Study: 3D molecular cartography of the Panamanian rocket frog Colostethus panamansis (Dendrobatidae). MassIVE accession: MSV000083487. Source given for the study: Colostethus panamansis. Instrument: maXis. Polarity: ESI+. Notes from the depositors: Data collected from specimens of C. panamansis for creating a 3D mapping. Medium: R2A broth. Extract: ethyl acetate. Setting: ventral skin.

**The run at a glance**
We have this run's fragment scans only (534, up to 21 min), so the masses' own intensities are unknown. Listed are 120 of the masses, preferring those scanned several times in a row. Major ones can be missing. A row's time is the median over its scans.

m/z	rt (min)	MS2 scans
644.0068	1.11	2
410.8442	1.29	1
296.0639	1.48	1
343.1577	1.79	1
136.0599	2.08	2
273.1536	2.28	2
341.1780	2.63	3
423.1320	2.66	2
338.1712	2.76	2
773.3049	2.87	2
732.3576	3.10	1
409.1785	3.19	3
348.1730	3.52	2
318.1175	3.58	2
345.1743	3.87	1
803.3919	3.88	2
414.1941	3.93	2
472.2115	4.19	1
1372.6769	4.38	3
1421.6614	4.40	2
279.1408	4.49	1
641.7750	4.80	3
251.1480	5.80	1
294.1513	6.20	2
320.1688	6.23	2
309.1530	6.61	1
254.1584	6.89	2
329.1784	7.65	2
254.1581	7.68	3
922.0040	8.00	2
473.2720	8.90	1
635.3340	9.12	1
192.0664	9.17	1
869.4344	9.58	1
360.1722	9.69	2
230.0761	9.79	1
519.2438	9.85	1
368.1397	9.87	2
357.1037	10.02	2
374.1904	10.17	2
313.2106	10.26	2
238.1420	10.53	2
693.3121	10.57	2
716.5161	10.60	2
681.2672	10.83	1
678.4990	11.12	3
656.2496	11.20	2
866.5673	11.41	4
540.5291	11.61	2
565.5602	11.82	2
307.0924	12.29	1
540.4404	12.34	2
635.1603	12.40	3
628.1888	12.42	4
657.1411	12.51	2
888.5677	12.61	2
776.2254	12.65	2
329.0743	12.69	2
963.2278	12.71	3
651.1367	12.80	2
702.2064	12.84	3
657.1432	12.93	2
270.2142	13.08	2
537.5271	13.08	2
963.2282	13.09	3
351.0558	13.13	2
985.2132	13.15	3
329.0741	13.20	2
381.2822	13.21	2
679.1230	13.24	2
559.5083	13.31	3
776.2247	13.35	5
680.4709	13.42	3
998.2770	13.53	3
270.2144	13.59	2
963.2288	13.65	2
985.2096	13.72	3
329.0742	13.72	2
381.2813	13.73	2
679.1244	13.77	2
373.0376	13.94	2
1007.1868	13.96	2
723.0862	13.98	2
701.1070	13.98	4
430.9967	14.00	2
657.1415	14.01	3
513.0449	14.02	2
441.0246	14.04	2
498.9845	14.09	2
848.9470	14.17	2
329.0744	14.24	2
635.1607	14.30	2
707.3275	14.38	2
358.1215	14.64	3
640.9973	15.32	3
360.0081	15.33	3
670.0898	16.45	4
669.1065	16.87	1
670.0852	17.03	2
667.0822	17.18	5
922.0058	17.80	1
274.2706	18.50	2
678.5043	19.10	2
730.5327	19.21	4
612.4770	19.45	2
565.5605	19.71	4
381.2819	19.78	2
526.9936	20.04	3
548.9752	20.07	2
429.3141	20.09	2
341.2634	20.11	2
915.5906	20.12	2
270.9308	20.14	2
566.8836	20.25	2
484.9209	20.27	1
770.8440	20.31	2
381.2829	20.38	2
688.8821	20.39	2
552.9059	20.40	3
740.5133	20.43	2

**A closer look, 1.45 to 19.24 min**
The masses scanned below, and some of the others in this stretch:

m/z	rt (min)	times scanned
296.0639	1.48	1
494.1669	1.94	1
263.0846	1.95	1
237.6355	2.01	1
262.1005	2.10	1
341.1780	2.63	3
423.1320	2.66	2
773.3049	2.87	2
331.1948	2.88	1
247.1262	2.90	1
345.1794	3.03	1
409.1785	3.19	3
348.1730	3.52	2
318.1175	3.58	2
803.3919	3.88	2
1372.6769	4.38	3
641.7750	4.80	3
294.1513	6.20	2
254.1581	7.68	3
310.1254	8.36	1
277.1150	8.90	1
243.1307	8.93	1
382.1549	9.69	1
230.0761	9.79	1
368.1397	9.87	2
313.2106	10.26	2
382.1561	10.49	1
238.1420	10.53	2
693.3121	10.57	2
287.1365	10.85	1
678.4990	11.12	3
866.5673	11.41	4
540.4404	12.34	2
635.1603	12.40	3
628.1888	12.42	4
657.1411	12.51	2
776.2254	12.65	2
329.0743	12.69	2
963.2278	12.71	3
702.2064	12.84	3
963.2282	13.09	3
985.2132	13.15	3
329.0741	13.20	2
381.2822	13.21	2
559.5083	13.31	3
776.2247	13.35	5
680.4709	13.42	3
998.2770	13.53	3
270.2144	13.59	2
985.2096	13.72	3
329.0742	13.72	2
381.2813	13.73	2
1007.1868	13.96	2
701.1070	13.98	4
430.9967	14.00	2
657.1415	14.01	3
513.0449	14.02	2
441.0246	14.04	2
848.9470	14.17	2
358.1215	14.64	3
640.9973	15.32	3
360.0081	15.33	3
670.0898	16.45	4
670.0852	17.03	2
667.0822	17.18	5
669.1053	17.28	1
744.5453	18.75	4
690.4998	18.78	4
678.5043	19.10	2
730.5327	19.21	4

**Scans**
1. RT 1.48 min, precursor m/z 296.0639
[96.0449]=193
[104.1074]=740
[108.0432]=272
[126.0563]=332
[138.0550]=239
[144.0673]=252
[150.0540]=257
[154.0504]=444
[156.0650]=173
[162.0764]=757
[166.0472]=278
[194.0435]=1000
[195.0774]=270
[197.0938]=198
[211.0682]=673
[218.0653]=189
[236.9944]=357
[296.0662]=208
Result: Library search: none. Formula candidates: C8H15N3O7P+, score 0.11. By mass alone: 104.1074 C5H14NO+. Often a marker: 104.1074 (choline); isomers are possible.

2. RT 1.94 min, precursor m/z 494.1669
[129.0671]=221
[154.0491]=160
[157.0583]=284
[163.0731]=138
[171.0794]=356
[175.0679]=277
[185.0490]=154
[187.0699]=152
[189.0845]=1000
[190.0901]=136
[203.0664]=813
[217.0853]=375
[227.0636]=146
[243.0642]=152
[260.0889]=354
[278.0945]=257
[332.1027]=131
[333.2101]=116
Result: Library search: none. No formula scored well.

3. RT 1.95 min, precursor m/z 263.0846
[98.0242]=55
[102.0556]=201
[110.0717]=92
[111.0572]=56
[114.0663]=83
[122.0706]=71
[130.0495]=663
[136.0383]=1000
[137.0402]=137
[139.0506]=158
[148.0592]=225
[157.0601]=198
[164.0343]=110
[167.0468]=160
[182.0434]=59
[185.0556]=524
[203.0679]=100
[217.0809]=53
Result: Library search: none. Formula candidates: C9H15N2O7+, score 0.27. By mass alone: 111.0572 C5H7N2O+, 102.0556 C4H8NO2+, 98.0242 C4H4NO2+.

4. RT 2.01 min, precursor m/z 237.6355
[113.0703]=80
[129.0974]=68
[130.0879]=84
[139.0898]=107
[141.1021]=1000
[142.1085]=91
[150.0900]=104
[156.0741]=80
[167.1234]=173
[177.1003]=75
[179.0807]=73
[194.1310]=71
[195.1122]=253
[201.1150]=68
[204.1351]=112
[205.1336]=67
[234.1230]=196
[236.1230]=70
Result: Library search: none. No formula scored well.

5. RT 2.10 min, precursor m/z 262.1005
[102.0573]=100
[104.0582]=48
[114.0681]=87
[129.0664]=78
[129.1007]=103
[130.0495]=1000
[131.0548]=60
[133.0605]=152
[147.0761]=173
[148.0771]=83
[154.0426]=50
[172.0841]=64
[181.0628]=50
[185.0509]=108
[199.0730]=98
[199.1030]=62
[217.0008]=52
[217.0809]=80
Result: Ion formula probably C9H16N3O6+. A better scan would help confirm this.
Peak formulas, by exact mass:
217.0809 = C8H13N2O5+
199.0730 = C8H11N2O4+
181.0628 = C8H9N2O3+
147.0761 = C5H11N2O3+
133.0605 = C4H9N2O3+
130.0495 = C5H8NO3+
129.1007 = C6H13N2O+
129.0664 = C5H9N2O2+
Possible structures for C9H15N3O6 [M+H]+ (probability):
0.09 gamma-Glutamylasparagine, NC(=O)CC(NC(=O)CCC(N)C(=O)O)C(=O)O
0.06 aspartylglutamine, NC(=O)CCC(NC(=O)C(N)CC(=O)O)C(=O)O
0.85 something else

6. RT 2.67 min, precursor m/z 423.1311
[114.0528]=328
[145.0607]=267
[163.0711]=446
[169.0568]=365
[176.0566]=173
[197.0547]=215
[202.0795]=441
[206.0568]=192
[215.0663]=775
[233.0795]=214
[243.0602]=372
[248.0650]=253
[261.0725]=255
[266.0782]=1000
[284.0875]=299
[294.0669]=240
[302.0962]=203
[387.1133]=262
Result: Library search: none. Formula candidates: C21H19N4O6+, score 0.09. Losses from the precursor: 2 H2O to 387.1133.

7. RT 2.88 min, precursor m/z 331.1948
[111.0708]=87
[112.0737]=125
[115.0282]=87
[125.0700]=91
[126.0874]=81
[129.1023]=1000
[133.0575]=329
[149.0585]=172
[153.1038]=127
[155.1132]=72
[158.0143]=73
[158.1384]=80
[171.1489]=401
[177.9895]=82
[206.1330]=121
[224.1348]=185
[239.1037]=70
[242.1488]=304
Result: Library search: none. No formula scored well. By mass alone: 158.1384 C6H16N5+.

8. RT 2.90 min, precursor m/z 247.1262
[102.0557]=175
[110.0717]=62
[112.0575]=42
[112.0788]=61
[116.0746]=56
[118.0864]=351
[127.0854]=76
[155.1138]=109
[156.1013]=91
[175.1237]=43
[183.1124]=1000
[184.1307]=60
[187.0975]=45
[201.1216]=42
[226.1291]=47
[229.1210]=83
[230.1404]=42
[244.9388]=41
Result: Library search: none. Formula candidates: C10H19N2O5+, score 0.12. By mass alone: 118.0864 C5H12NO2+.

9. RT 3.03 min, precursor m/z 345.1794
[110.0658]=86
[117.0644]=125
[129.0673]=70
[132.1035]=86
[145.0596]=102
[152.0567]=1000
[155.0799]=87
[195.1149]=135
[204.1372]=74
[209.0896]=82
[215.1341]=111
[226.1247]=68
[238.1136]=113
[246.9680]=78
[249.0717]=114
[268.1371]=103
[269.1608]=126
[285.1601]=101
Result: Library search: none. No formula scored well. Losses from the precursor: C2H4O2 to 285.1601. By mass alone: 132.1035 C6H14NO2+, 117.0644 C4H9N2O2+.

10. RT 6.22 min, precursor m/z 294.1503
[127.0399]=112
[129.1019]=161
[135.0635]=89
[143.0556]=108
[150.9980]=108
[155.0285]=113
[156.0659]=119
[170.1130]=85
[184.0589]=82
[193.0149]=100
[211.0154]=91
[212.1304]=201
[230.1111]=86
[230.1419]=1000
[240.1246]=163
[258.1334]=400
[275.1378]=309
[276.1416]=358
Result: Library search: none. No formula scored well. Losses from the precursor: H2O to 276.1416.

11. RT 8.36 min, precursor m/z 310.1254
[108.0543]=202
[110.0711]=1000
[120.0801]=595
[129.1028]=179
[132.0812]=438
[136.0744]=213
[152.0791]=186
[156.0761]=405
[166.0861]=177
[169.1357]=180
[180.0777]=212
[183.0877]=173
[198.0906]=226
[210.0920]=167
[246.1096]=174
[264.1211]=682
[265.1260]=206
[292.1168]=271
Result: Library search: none. Formula candidates: C10H20N3O8+, score 0.52. Top candidate: [M+H]+ of C10H19N3O8. If C10H20N3O8+: assigned product ions: 292.1168 C10H18N3O7+, 264.1211 C9H18N3O6+, 246.1096 C9H16N3O5+, 183.0877 C6H15O6+, 180.0777 C8H10N3O2+, 166.0861 C9H12NO2+, 156.0761 C6H10N3O2+, 136.0744 C8H10NO+, 132.0812 C9H10N+, 129.1028 C6H13N2O+, 120.0801 C8H10N+, 110.0711 C5H8N3+, 108.0543 C5H6N3+. Losses from the precursor: H2O to 292.1168, CH2O2 to 264.1211, CH2O2 + H2O to 246.1096.

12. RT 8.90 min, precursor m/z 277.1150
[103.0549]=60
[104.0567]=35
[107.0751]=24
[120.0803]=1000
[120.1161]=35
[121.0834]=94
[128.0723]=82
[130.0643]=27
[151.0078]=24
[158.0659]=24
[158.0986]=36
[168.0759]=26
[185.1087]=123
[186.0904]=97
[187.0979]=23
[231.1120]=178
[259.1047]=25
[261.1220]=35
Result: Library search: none. Formula candidates: C15H15F2N2O+, score 0.10. By mass alone: 128.0723 C6H10NO2+.

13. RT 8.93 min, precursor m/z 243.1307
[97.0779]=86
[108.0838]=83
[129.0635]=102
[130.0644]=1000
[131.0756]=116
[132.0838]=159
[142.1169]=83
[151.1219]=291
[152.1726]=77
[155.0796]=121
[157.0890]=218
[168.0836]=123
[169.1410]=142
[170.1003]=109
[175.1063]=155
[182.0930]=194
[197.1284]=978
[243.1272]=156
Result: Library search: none. No formula scored well. By mass alone: 97.0779 C5H9N2+.

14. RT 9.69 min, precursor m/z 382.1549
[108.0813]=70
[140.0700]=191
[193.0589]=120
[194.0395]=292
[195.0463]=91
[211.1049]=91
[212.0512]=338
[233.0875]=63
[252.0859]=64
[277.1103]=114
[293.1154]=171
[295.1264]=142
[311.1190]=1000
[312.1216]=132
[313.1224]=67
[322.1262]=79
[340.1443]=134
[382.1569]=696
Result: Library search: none. No formula scored well. Losses from the precursor: C2H2O to 340.1443.

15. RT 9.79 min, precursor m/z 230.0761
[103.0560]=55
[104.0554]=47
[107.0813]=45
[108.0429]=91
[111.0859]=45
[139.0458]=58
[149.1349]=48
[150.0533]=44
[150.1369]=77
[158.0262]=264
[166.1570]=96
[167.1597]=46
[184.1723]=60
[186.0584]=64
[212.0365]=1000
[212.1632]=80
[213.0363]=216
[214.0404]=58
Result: Ion formula probably C11H13NNaO3+. This ion alone may not settle the call. Some main peaks are unassigned, so the spectrum may be mixed.

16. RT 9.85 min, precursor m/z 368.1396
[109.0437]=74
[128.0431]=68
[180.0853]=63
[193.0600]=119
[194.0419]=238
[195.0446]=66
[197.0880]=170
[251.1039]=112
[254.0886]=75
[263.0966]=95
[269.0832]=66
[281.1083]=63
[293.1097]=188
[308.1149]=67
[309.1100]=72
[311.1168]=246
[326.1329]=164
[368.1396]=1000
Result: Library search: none. No formula scored well. Losses from the precursor: C2H5NO2 to 293.1097.

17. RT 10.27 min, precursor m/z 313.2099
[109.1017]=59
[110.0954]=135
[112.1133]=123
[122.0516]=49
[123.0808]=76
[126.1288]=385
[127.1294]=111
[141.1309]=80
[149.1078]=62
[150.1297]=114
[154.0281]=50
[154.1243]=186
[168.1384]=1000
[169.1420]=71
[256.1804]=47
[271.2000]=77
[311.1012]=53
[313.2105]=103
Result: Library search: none. Formula candidates: C16H29N2O4+, score 0.09. By mass alone: 154.1243 C9H16NO+, 126.1288 C8H16N+, 112.1133 C7H14N+, 109.1017 C8H13+.

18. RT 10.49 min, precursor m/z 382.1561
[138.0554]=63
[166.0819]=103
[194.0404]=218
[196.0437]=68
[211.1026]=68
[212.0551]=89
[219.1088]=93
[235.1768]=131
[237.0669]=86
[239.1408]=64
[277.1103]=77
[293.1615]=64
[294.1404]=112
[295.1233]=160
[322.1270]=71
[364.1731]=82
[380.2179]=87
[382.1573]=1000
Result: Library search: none. No formula scored well.

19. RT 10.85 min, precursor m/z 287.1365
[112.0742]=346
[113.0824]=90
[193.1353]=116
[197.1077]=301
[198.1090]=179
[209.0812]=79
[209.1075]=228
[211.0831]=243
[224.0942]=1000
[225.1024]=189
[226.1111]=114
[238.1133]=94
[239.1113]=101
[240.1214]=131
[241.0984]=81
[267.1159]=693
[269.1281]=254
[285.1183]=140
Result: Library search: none. Formula candidates: C16H19N2O3+, score 0.21. Losses from the precursor: H2O to 269.1281.

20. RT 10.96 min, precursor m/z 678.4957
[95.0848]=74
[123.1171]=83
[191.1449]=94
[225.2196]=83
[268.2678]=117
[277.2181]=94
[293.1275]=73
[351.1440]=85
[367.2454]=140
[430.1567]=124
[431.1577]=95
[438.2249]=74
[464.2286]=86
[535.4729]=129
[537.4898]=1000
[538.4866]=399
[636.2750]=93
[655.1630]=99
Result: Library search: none. Formula candidates: C39H68NO8+, score 0.13.

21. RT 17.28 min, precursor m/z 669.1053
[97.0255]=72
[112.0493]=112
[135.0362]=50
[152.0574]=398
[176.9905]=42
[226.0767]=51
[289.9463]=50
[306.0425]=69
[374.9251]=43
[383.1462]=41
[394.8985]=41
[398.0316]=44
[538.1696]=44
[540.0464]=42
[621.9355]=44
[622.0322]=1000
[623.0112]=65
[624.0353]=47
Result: Ion formula probably C19H27N8O15P2+. Some main peaks are unassigned, so the spectrum may be mixed.

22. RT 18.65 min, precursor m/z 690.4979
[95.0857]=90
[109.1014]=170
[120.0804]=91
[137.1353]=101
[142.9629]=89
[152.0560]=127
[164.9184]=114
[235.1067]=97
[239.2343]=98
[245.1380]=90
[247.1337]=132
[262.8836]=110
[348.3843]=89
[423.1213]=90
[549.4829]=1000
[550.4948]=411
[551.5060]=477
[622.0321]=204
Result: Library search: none. Formula candidates: C40H68NO8+, score 0.17. Losses from the precursor: C2H8NO4P to 549.4829.

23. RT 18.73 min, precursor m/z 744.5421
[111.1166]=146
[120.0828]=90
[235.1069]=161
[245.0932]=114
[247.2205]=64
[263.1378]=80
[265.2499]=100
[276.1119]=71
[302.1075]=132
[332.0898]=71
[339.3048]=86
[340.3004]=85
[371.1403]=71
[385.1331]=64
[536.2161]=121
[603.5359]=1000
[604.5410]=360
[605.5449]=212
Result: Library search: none. Formula candidates: C44H74NO8+, score 0.29. By mass alone: 111.1166 C8H15+.

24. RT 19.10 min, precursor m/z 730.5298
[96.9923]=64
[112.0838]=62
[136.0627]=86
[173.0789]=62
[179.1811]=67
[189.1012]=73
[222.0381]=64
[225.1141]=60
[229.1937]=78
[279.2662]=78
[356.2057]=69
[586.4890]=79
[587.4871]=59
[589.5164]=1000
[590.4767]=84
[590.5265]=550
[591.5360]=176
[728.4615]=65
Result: C40H77NO8P+; most likely C40H76NO8P as [M+H]+. No structure assigned. A better scan would help confirm this.
Peak formulas, by exact mass:
591.5360 = C38H71O4+
590.5265 = C34H73NO4P+
590.4767 = C36H64NO5+
589.5164 = C38H69O4+
279.2662 = C19H35O+
229.1937 = C17H25+
225.1141 = C12H17O4+
179.1811 = C13H23+
173.0789 = C8H13O4+
96.9923 = C4HO3+

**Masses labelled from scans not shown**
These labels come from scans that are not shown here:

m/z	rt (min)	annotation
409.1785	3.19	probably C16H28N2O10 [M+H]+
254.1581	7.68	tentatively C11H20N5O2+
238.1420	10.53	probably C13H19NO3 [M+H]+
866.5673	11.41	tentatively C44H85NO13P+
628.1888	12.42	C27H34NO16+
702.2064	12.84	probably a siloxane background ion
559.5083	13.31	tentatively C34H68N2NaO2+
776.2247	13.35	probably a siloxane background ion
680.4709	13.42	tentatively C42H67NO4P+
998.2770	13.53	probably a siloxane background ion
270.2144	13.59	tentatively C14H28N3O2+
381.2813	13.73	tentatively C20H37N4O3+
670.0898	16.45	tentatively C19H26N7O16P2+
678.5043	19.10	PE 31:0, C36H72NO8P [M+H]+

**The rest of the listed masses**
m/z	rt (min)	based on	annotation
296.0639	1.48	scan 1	not assigned
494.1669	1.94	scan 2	not assigned
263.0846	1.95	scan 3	not assigned
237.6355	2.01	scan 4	not assigned
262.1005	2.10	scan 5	tentatively C9H16N3O6+
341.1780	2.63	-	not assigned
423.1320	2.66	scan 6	not assigned
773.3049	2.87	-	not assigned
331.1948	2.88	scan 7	not assigned
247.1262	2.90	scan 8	not assigned
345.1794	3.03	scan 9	not assigned
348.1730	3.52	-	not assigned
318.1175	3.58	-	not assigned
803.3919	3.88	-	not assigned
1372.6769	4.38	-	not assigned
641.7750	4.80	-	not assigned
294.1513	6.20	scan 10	not assigned
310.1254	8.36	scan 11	not assigned
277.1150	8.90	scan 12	not assigned
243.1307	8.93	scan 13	not assigned
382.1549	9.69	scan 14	not assigned
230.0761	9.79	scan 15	tentatively C11H13NNaO3+ (the spectrum may be mixed)
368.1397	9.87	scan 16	not assigned
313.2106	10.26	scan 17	not assigned
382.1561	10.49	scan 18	not assigned
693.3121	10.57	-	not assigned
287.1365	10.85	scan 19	not assigned
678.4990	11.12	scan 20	not assigned
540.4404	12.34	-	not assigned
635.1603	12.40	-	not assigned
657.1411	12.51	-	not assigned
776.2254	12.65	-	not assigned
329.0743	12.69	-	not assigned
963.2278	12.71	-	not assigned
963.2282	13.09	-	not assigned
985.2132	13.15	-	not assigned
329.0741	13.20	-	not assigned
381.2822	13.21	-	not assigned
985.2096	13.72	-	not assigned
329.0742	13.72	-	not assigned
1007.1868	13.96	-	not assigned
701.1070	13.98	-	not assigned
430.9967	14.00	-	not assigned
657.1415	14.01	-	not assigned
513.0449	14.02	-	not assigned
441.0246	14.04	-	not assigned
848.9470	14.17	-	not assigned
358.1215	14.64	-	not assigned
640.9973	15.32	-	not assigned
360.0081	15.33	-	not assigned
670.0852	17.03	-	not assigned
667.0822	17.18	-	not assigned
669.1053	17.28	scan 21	tentatively C19H27N8O15P2+ (the spectrum may be mixed)
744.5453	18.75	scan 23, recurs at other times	not assigned (perhaps background, or a peak's tail)
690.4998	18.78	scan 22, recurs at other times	not assigned (perhaps background, or a peak's tail)
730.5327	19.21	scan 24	probably C40H76NO8P [M+H]+